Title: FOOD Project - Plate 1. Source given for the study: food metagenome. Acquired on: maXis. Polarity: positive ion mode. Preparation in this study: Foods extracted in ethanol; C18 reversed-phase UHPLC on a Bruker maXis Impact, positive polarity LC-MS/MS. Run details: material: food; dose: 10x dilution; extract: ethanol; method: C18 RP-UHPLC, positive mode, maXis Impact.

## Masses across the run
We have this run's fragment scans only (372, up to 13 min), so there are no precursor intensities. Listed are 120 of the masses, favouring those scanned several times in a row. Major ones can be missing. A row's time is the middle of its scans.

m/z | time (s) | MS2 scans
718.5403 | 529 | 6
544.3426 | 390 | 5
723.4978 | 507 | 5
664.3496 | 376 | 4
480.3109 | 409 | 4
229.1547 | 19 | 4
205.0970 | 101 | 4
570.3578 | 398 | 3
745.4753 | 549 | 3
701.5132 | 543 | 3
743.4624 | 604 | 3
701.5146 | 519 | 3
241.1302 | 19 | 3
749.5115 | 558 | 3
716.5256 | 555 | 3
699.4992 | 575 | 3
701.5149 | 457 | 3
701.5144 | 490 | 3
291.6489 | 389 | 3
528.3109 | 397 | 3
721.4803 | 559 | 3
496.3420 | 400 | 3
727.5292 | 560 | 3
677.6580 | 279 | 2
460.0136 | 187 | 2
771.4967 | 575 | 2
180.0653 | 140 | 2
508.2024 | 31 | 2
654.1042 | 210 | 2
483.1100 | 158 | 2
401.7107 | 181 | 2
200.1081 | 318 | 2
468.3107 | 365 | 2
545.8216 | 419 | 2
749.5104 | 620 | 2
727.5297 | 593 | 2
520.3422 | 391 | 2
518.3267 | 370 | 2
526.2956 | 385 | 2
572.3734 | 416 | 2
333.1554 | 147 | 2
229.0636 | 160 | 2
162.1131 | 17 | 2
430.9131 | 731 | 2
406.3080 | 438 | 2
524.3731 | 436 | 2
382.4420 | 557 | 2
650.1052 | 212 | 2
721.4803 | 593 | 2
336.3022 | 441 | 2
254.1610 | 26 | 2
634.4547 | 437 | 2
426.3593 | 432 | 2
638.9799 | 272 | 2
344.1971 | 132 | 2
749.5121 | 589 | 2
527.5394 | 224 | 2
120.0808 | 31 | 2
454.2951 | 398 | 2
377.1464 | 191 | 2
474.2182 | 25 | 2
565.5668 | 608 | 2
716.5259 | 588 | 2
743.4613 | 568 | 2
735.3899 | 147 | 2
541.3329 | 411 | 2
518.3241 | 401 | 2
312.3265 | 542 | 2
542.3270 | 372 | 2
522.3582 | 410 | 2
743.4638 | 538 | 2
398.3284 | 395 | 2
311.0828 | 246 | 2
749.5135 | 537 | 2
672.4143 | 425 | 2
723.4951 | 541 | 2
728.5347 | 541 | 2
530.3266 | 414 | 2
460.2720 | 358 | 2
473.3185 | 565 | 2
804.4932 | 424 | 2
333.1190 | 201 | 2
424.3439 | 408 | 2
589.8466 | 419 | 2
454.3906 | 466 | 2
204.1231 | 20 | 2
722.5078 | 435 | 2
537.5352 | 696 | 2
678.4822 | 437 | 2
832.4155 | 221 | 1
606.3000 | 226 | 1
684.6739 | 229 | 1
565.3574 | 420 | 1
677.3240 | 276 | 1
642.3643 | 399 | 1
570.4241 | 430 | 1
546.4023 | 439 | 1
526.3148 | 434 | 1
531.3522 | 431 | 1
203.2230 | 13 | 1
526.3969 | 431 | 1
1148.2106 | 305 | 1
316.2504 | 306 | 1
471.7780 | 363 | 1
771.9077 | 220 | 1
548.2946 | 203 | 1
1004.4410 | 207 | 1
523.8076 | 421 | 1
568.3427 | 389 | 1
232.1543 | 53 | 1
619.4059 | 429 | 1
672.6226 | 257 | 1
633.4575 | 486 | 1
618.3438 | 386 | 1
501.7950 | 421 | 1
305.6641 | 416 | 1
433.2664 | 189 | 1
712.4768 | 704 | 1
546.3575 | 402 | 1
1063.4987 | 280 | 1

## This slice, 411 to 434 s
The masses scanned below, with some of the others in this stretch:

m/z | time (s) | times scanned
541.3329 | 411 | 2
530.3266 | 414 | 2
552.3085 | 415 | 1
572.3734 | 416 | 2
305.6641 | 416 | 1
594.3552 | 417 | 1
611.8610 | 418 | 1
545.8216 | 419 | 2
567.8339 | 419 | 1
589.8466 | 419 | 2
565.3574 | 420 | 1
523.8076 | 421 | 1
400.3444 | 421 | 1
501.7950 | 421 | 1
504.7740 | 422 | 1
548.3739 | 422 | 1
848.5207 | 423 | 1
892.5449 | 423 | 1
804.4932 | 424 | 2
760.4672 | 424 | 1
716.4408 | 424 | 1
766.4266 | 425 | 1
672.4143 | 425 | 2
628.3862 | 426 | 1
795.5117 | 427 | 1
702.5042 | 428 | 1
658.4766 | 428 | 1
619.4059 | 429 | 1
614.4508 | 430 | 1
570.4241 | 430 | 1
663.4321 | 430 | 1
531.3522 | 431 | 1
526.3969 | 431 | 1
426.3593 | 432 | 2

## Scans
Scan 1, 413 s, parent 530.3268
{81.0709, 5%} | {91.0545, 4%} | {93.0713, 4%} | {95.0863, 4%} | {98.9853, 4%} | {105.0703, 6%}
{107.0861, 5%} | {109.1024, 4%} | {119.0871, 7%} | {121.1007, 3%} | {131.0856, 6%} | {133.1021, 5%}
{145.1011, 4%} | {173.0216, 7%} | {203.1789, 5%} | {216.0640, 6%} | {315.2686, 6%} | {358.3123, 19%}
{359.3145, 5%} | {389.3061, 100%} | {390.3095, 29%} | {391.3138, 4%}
LPE 22:4, C27H48NO7P, [M+H]+; lysophosphatidylethanolamine by its class-specific fragments.
Peak assignments:
  81.0709 C6H9+
  91.0545 C7H7+
  93.0713 C7H9+
  105.0703 C8H9+
  107.0861 C8H11+
  119.0871 C9H11+
  131.0856 C10H11+
  133.1021 C10H13+
  173.0216 C3H10O6P+
  216.0640 C5H15NO6P+
  315.2686 C22H35O+
  358.3123 C24H40NO+
  389.3061 C25H41O3+

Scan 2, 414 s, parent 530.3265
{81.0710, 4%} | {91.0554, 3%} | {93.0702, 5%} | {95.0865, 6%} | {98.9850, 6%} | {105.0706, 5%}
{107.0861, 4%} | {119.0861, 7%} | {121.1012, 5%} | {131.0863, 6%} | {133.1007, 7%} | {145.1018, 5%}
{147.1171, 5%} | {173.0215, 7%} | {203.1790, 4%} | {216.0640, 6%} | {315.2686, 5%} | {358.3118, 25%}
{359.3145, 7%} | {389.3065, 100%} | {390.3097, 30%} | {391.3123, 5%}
lysophosphatidylethanolamine; LPE 22:4; C27H48NO7P; [M+H]+.
Peak assignments:
  93.0702 C7H9+
  95.0865 C7H11+
  98.9850 H4O4P+
  105.0706 C8H9+
  119.0861 C9H11+
  121.1012 C9H13+
  131.0863 C10H11+
  145.1018 C11H13+
  147.1171 C11H15+
  173.0215 C3H10O6P+
  216.0640 C5H15NO6P+
  315.2686 C22H35O+
  358.3118 C24H40NO+
  389.3065 C25H41O3+

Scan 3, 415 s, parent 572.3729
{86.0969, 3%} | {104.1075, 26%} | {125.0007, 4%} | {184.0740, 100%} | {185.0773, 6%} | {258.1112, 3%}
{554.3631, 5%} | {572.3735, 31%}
Fragments are those of a lysophosphatidylcholine. Mass fits LPC 22:4, C30H54NO7P, as [M+H]+.
Peak assignments:
  104.1075 C5H14NO+
  125.0007 C2H6O4P+
  184.0740 C5H15NO4P+
  554.3631 C30H53NO6P+ (H2O lost)
  572.3735 C30H55NO7P+ precursor

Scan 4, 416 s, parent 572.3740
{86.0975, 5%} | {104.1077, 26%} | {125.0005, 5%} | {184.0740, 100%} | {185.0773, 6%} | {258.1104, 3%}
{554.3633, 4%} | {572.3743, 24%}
Level 3: LPC 22:4 | C30H54NO7P | [M+H]+. The chain is known only by its carbons and double bonds.
Peak assignments:
  86.0975 C5H12N+
  104.1077 C5H14NO+
  125.0005 C2H6O4P+
  184.0740 C5H15NO4P+
  572.3743 C30H55NO7P+ precursor

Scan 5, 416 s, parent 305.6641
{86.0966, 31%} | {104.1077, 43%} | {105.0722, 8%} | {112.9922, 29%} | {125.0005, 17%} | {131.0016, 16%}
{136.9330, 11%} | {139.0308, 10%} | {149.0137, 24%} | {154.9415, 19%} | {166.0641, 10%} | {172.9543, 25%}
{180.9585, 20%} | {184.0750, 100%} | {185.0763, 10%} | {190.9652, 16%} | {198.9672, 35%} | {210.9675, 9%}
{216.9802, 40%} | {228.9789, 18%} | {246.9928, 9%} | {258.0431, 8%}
Fragments with one fitting formula: 104.1077 C5H14NO+, 86.0966 C5H12N+. Possible markers: 104.1077 (choline).

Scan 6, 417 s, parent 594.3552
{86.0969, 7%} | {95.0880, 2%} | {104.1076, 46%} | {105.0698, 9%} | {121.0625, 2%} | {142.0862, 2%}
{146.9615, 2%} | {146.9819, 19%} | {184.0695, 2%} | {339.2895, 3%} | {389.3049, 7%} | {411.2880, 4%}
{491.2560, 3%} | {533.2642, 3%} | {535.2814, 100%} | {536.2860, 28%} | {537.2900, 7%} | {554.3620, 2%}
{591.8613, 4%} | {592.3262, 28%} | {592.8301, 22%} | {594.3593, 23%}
Appears at about the same time as scan 3, and the two masses fit one molecule, C30H54NO7P, as [M+H]+ there and [M+Na]+ here. A weak lead: LPC 22:4, C30H54NO7P, [M+Na]+. (p = 0.51).
Peak assignments:
  86.0969 C5H12N+
  104.1076 C5H14NO+
  105.0698 C8H9+
  146.9819 C2H5NaO4P+
  535.2814 C27H45NaO7P+ (C3H9N lost)
  594.3593 C30H54NNaO7P+ precursor

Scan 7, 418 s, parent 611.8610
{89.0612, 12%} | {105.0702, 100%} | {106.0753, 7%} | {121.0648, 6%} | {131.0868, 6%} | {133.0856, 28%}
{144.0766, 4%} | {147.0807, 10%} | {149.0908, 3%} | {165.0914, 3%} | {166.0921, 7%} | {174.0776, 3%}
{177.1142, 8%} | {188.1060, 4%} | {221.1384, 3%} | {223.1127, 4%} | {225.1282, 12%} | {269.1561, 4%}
Fragments with one fitting formula: 131.0868 C10H11+, 105.0702 C8H9+, 89.0612 C4H9O2+.

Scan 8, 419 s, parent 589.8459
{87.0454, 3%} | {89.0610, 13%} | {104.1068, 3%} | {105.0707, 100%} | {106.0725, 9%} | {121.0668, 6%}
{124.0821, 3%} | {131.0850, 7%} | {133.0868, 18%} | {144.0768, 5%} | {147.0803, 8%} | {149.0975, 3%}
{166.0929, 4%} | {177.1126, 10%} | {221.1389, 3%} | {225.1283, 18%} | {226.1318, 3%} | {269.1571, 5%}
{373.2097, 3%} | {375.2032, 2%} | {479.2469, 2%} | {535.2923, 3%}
Fragments with one fitting formula: 133.0868 C6H13O3+, 105.0707 C8H9+, 89.0610 C4H9O2+. Possible markers: 133.0868 (polyethylene glycol unit).

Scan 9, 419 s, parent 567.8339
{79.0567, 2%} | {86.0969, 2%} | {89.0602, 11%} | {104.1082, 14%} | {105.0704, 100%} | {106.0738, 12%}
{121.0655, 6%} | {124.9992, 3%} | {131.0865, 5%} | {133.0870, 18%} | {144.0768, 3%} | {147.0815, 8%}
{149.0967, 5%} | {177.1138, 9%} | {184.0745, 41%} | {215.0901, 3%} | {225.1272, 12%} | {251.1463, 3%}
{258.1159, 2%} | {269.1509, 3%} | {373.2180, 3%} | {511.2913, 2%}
Fragments with one fitting formula: 133.0870 C6H13O3+, 131.0865 C10H11+, 105.0704 C8H9+, 104.1082 C5H14NO+, 89.0602 C4H9O2+. Possible markers: 133.0870 (polyethylene glycol unit).

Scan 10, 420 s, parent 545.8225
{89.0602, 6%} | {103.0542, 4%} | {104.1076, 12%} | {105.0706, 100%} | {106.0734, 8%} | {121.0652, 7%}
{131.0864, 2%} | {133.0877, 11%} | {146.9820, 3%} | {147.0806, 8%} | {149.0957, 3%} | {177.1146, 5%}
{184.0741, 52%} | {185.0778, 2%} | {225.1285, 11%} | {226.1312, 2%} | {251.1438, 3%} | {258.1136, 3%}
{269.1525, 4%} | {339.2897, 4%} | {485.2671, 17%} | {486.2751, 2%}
Fragments with one fitting formula: 105.0706 C8H9+, 104.1076 C5H14NO+, 89.0602 C4H9O2+.

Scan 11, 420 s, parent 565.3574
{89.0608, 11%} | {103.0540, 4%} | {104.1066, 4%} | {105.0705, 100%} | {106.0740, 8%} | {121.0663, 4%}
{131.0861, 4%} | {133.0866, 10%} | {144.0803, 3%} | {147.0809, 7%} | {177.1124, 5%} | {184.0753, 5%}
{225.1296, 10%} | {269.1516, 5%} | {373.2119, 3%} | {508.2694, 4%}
Fragments with one fitting formula: 105.0705 C8H9+, 89.0608 C4H9O2+.

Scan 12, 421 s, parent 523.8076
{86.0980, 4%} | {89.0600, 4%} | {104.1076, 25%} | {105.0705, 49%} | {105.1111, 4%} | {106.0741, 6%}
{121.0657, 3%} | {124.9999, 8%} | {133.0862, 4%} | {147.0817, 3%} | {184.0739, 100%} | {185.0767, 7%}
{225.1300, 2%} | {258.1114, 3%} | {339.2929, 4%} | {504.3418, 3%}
Fragments with one fitting formula: 105.0705 C8H9+, 104.1076 C5H14NO+. Possible markers: 104.1076 (choline).

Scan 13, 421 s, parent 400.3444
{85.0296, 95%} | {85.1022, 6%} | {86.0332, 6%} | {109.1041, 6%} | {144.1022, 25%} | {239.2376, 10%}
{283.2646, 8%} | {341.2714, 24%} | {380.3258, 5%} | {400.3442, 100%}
Lipid: CAR 16:0 (C23H45NO4, [M+H]+).
Peak assignments:
  85.0296 C4H5O2+
  85.1022 C6H13+
  144.1022 C7H14NO2+
  239.2376 C16H31O+
  283.2646 C18H35O2+
  341.2714 C20H37O4+ (C3H9N lost)
  400.3442 C23H46NO4+ precursor

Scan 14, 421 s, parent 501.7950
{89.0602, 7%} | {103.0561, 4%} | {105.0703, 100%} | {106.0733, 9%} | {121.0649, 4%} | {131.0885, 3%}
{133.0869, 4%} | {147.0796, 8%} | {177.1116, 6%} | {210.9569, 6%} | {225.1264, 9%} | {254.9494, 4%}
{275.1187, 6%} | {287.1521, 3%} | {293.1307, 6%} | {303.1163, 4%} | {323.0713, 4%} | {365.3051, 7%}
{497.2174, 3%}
Fragments with one fitting formula: 105.0703 C8H9+, 89.0602 C4H9O2+.

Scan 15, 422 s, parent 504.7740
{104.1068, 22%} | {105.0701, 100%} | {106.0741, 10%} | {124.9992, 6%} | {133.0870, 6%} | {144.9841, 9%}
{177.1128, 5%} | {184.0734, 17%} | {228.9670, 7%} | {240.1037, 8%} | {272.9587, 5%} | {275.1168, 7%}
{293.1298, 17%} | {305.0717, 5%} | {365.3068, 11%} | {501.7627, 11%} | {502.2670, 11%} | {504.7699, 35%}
Fragments with one fitting formula: 133.0870 C6H13O3+, 105.0701 C8H9+, 104.1068 C5H14NO+. Possible markers: 104.1068 (choline).

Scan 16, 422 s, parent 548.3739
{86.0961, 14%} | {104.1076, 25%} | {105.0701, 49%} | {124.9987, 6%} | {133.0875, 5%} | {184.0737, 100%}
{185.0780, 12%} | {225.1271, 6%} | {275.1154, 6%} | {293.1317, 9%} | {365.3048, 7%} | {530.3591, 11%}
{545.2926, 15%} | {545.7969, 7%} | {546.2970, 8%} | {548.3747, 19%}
Level 3: LPC 20:2 | C28H54NO7P | [M+H]+.
Peak assignments:
  86.0961 C5H12N+
  104.1076 C5H14NO+
  105.0701 C8H9+
  184.0737 C5H15NO4P+
  225.1271 C9H22O4P+
  293.1317 C16H22O3P+
  548.3747 C28H55NO7P+ precursor

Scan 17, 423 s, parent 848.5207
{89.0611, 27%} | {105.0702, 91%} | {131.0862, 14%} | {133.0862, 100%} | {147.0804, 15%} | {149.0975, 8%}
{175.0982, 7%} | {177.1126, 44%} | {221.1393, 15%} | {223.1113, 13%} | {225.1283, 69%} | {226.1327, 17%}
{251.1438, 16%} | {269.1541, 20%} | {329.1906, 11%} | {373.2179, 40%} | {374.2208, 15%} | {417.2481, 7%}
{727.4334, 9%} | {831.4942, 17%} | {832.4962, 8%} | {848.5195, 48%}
Best ion formula, uncertain: C46H74NO13+. (p = 0.56).
Peak assignments:
  105.0702 C8H9+
  131.0862 C10H11+
  147.0804 C10H11O+
  149.0975 C10H13O+
  175.0982 C8H15O4+
  225.1283 C16H17O+
  251.1438 C18H19O+
  269.1541 C18H21O2+
  329.1906 C24H25O+
  373.2179 C26H29O2+
  831.4942 C46H71O13+ (NH3 lost)
  848.5195 C46H74NO13+ precursor

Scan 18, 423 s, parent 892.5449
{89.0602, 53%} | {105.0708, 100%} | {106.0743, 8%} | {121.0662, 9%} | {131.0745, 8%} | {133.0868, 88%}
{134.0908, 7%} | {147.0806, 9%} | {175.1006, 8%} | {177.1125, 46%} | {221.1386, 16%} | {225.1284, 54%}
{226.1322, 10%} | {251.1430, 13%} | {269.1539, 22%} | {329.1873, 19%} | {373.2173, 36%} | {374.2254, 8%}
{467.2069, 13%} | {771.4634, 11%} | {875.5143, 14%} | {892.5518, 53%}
Likely formula C48H74O14 ([M+NH4]+, ion C48H78NO14+). (p = 0.89). Likely class: Benzene and substituted derivatives.
Peak assignments:
  105.0708 C8H9+
  121.0662 C8H9O+
  147.0806 C10H11O+
  225.1284 C16H17O+
  251.1430 C18H19O+
  269.1539 C18H21O2+
  373.2173 C26H29O2+
  467.2069 C27H31O7+
  771.4634 C43H65NO11+•
  892.5518 C48H78NO14+ precursor

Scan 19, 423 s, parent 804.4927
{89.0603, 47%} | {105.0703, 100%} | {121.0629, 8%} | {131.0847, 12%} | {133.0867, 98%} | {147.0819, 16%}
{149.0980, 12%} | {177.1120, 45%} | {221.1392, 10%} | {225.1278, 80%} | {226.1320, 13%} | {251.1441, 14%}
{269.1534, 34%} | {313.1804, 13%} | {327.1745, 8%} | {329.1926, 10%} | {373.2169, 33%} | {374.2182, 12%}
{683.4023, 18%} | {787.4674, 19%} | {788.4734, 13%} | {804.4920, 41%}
Likely formula C44H66O12 ([M+NH4]+, ion C44H70NO12+). (p = 0.85).
Peak assignments:
  105.0703 C8H9+
  147.0819 C10H11O+
  225.1278 C16H17O+
  251.1441 C18H19O+
  313.1804 C20H25O3+
  327.1745 C24H23O+
  329.1926 C24H25O+
  373.2169 C26H29O2+
  683.4023 C36H59O12+
  787.4674 C44H67O12+ (NH3 lost)
  788.4734 C44H68O12+•
  804.4920 C44H70NO12+ precursor

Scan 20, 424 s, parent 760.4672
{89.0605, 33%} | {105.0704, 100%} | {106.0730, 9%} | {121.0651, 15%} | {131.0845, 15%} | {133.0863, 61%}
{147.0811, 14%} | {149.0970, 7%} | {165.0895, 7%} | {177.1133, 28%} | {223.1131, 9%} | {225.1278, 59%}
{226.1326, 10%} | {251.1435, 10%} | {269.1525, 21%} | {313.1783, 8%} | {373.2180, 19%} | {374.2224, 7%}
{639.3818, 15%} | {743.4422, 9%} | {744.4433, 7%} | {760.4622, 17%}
Fragments with one fitting formula: 105.0704 C8H9+, 89.0605 C4H9O2+. Possible markers: 89.0605 (polyethylene glycol unit).

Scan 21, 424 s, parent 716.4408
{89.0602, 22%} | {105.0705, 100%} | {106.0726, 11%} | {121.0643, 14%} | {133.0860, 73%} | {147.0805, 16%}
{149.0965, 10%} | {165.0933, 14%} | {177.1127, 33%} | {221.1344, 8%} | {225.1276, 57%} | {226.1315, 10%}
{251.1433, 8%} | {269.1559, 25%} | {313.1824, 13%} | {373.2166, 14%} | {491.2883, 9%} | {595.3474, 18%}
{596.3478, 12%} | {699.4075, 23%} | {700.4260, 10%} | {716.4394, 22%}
Fragments with one fitting formula: 105.0705 C8H9+, 89.0602 C4H9O2+. Possible markers: 89.0602 (polyethylene glycol unit).

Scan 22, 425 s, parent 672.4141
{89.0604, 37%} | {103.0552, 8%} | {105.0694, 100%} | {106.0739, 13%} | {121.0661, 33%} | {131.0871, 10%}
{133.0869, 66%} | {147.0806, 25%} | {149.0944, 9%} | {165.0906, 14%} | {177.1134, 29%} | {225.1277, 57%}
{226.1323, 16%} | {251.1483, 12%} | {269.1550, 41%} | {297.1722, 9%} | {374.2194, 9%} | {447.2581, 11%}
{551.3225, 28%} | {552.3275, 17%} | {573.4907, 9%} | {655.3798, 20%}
Likely formula C38H54O9 ([M+NH4]+, ion C38H58NO9+). (p = 0.72).
Structure candidates for C38H54O9 [M+NH4]+, most likely first:
  CC(OCCOCCOCCOCCOCCOCCOCCOCCOc1ccc(C(C)c2ccccc2)cc1)c1ccccc1 (in silico) 0.15
  other 0.85
Peak assignments:
  103.0552 C8H7+
  121.0661 C8H9O+
  131.0871 C10H11+
  147.0806 C10H11O+
  225.1277 C16H17O+
  269.1550 C18H21O2+
  297.1722 C16H25O5+
  374.2194 C18H32NO7+
  551.3225 C30H47O9+
  552.3275 C37H44O4+•

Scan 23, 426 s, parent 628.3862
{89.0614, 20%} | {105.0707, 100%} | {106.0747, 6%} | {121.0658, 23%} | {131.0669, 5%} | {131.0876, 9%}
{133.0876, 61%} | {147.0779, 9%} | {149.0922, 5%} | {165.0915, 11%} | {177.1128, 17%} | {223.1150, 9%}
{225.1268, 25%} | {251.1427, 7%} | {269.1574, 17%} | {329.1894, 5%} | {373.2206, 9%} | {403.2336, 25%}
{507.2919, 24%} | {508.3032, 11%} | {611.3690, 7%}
Fragments with one fitting formula: 149.0922 C5H13N2O3+, 133.0876 C6H13O3+, 121.0658 C8H9O+, 105.0707 C8H9+. Possible markers: 133.0876 (polyethylene glycol unit).

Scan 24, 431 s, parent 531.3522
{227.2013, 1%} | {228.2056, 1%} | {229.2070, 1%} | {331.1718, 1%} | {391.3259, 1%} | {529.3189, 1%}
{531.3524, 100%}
Best ion formula, uncertain: C26H52NaO9+.

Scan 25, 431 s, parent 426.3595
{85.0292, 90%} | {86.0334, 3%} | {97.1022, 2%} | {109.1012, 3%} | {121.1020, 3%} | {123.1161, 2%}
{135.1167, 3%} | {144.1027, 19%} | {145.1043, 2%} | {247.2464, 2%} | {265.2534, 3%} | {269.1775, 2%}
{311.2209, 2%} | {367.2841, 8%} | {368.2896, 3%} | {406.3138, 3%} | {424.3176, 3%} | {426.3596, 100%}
Lipid CAR 18:1 (C25H47NO4, [M+H]+), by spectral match. Class: acylcarnitine.
Peak assignments:
  85.0292 C4H5O2+
  109.1012 C8H13+
  135.1167 C10H15+
  144.1027 C7H14NO2+
  265.2534 C18H33O+
  269.1775 C15H25O4+
  367.2841 C22H39O4+ (C3H9N lost)
  426.3596 C25H48NO4+ precursor

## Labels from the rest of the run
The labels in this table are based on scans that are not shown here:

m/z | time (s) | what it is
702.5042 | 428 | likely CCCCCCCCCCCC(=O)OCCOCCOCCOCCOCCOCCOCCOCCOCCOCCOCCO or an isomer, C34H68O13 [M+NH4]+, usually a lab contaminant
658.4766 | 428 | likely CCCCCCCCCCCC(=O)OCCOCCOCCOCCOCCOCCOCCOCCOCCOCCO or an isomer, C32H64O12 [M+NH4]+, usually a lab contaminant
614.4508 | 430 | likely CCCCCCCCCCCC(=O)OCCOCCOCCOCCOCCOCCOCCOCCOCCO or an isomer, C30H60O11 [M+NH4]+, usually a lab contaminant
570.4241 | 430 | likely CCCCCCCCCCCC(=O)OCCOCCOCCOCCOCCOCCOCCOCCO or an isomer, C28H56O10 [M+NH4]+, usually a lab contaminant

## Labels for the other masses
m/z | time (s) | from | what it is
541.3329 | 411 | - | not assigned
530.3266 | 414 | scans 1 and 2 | LPE 22:4, C27H48NO7P [M+H]+
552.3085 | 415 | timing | probably [M+Na]+ of the molecule that gives 530.3266 (LPE 22:4)
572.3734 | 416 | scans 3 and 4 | LPC 22:4, C30H54NO7P [M+H]+
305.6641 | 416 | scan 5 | not assigned
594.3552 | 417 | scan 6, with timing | probably [M+Na]+ of the molecule that gives 572.3734 (LPC 22:4)
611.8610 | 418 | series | probably an ethoxylated polymer, one of a series 44.026 Da apart in neutral mass
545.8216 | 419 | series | probably an ethoxylated polymer, one of a series 44.026 Da apart in neutral mass
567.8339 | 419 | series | probably an ethoxylated polymer, one of a series 44.026 Da apart in neutral mass
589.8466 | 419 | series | probably an ethoxylated polymer, one of a series 44.026 Da apart in neutral mass
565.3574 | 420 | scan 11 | not assigned
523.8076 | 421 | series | probably an ethoxylated polymer, one of a series 44.026 Da apart in neutral mass
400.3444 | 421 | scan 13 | CAR 16:0, C23H45NO4 [M+H]+
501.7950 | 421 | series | probably an ethoxylated polymer, one of a series 44.026 Da apart in neutral mass
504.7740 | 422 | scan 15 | not assigned
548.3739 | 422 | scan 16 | LPC 20:2, C28H54NO7P [M+H]+
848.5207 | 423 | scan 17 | tentatively C46H74NO13+, in a PEG-type series, so probably a contaminant
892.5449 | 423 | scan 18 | probably C48H74O14 [M+NH4]+, in a PEG-type series, so probably a contaminant
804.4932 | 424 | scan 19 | probably C44H66O12 [M+NH4]+, in a PEG-type series, so probably a contaminant
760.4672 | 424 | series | probably an ethoxylated polymer, one of a series 44.026 Da apart in neutral mass
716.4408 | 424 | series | probably an ethoxylated polymer, one of a series 44.026 Da apart in neutral mass
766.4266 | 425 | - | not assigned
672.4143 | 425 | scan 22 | probably C38H54O9 [M+NH4]+, in a PEG-type series, so probably a contaminant
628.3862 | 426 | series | probably an ethoxylated polymer, one of a series 44.026 Da apart in neutral mass
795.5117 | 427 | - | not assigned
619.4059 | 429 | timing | probably [M+Na]+ of the molecule that gives 614.4508 (likely CCCCCCCCCCCC(=O)OCCOCCOCCOCCOCCOCCOCCOCCOCCO or an isomer), usually a lab contaminant
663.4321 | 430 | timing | probably [M+Na]+ of the molecule that gives 658.4766 (C32H64O12), usually a lab contaminant
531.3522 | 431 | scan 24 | tentatively C26H52NaO9+
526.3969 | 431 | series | probably an ethoxylated polymer, one of a series 44.026 Da apart in neutral mass
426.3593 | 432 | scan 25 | putatively CAR 18:1, C25H47NO4 [M+H]+

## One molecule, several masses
- At 414 s, 2 masses probably come from one molecule, LPE 22:4 (C27H48NO7P): 530.3266 [M+H]+ and 552.3085 [M+Na]+.
- At 416 s, 2 masses probably come from one molecule, LPC 22:4 (C30H54NO7P): 572.3734 [M+H]+ and 594.3552 [M+Na]+.
- At 428 s, 2 masses probably come from one molecule, likely CCCCCCCCCCCC(=O)OCCOCCOCCOCCOCCOCCOCCOCCOCCOCCO or an isomer (C32H64O12), usually a lab contaminant: 658.4766 [M+NH4]+ and 663.4321 [M+Na]+.
- At 430 s, 2 masses probably come from one molecule, likely CCCCCCCCCCCC(=O)OCCOCCOCCOCCOCCOCCOCCOCCOCCO or an isomer (C30H60O11), usually a lab contaminant: 614.4508 [M+NH4]+ and 619.4059 [M+Na]+.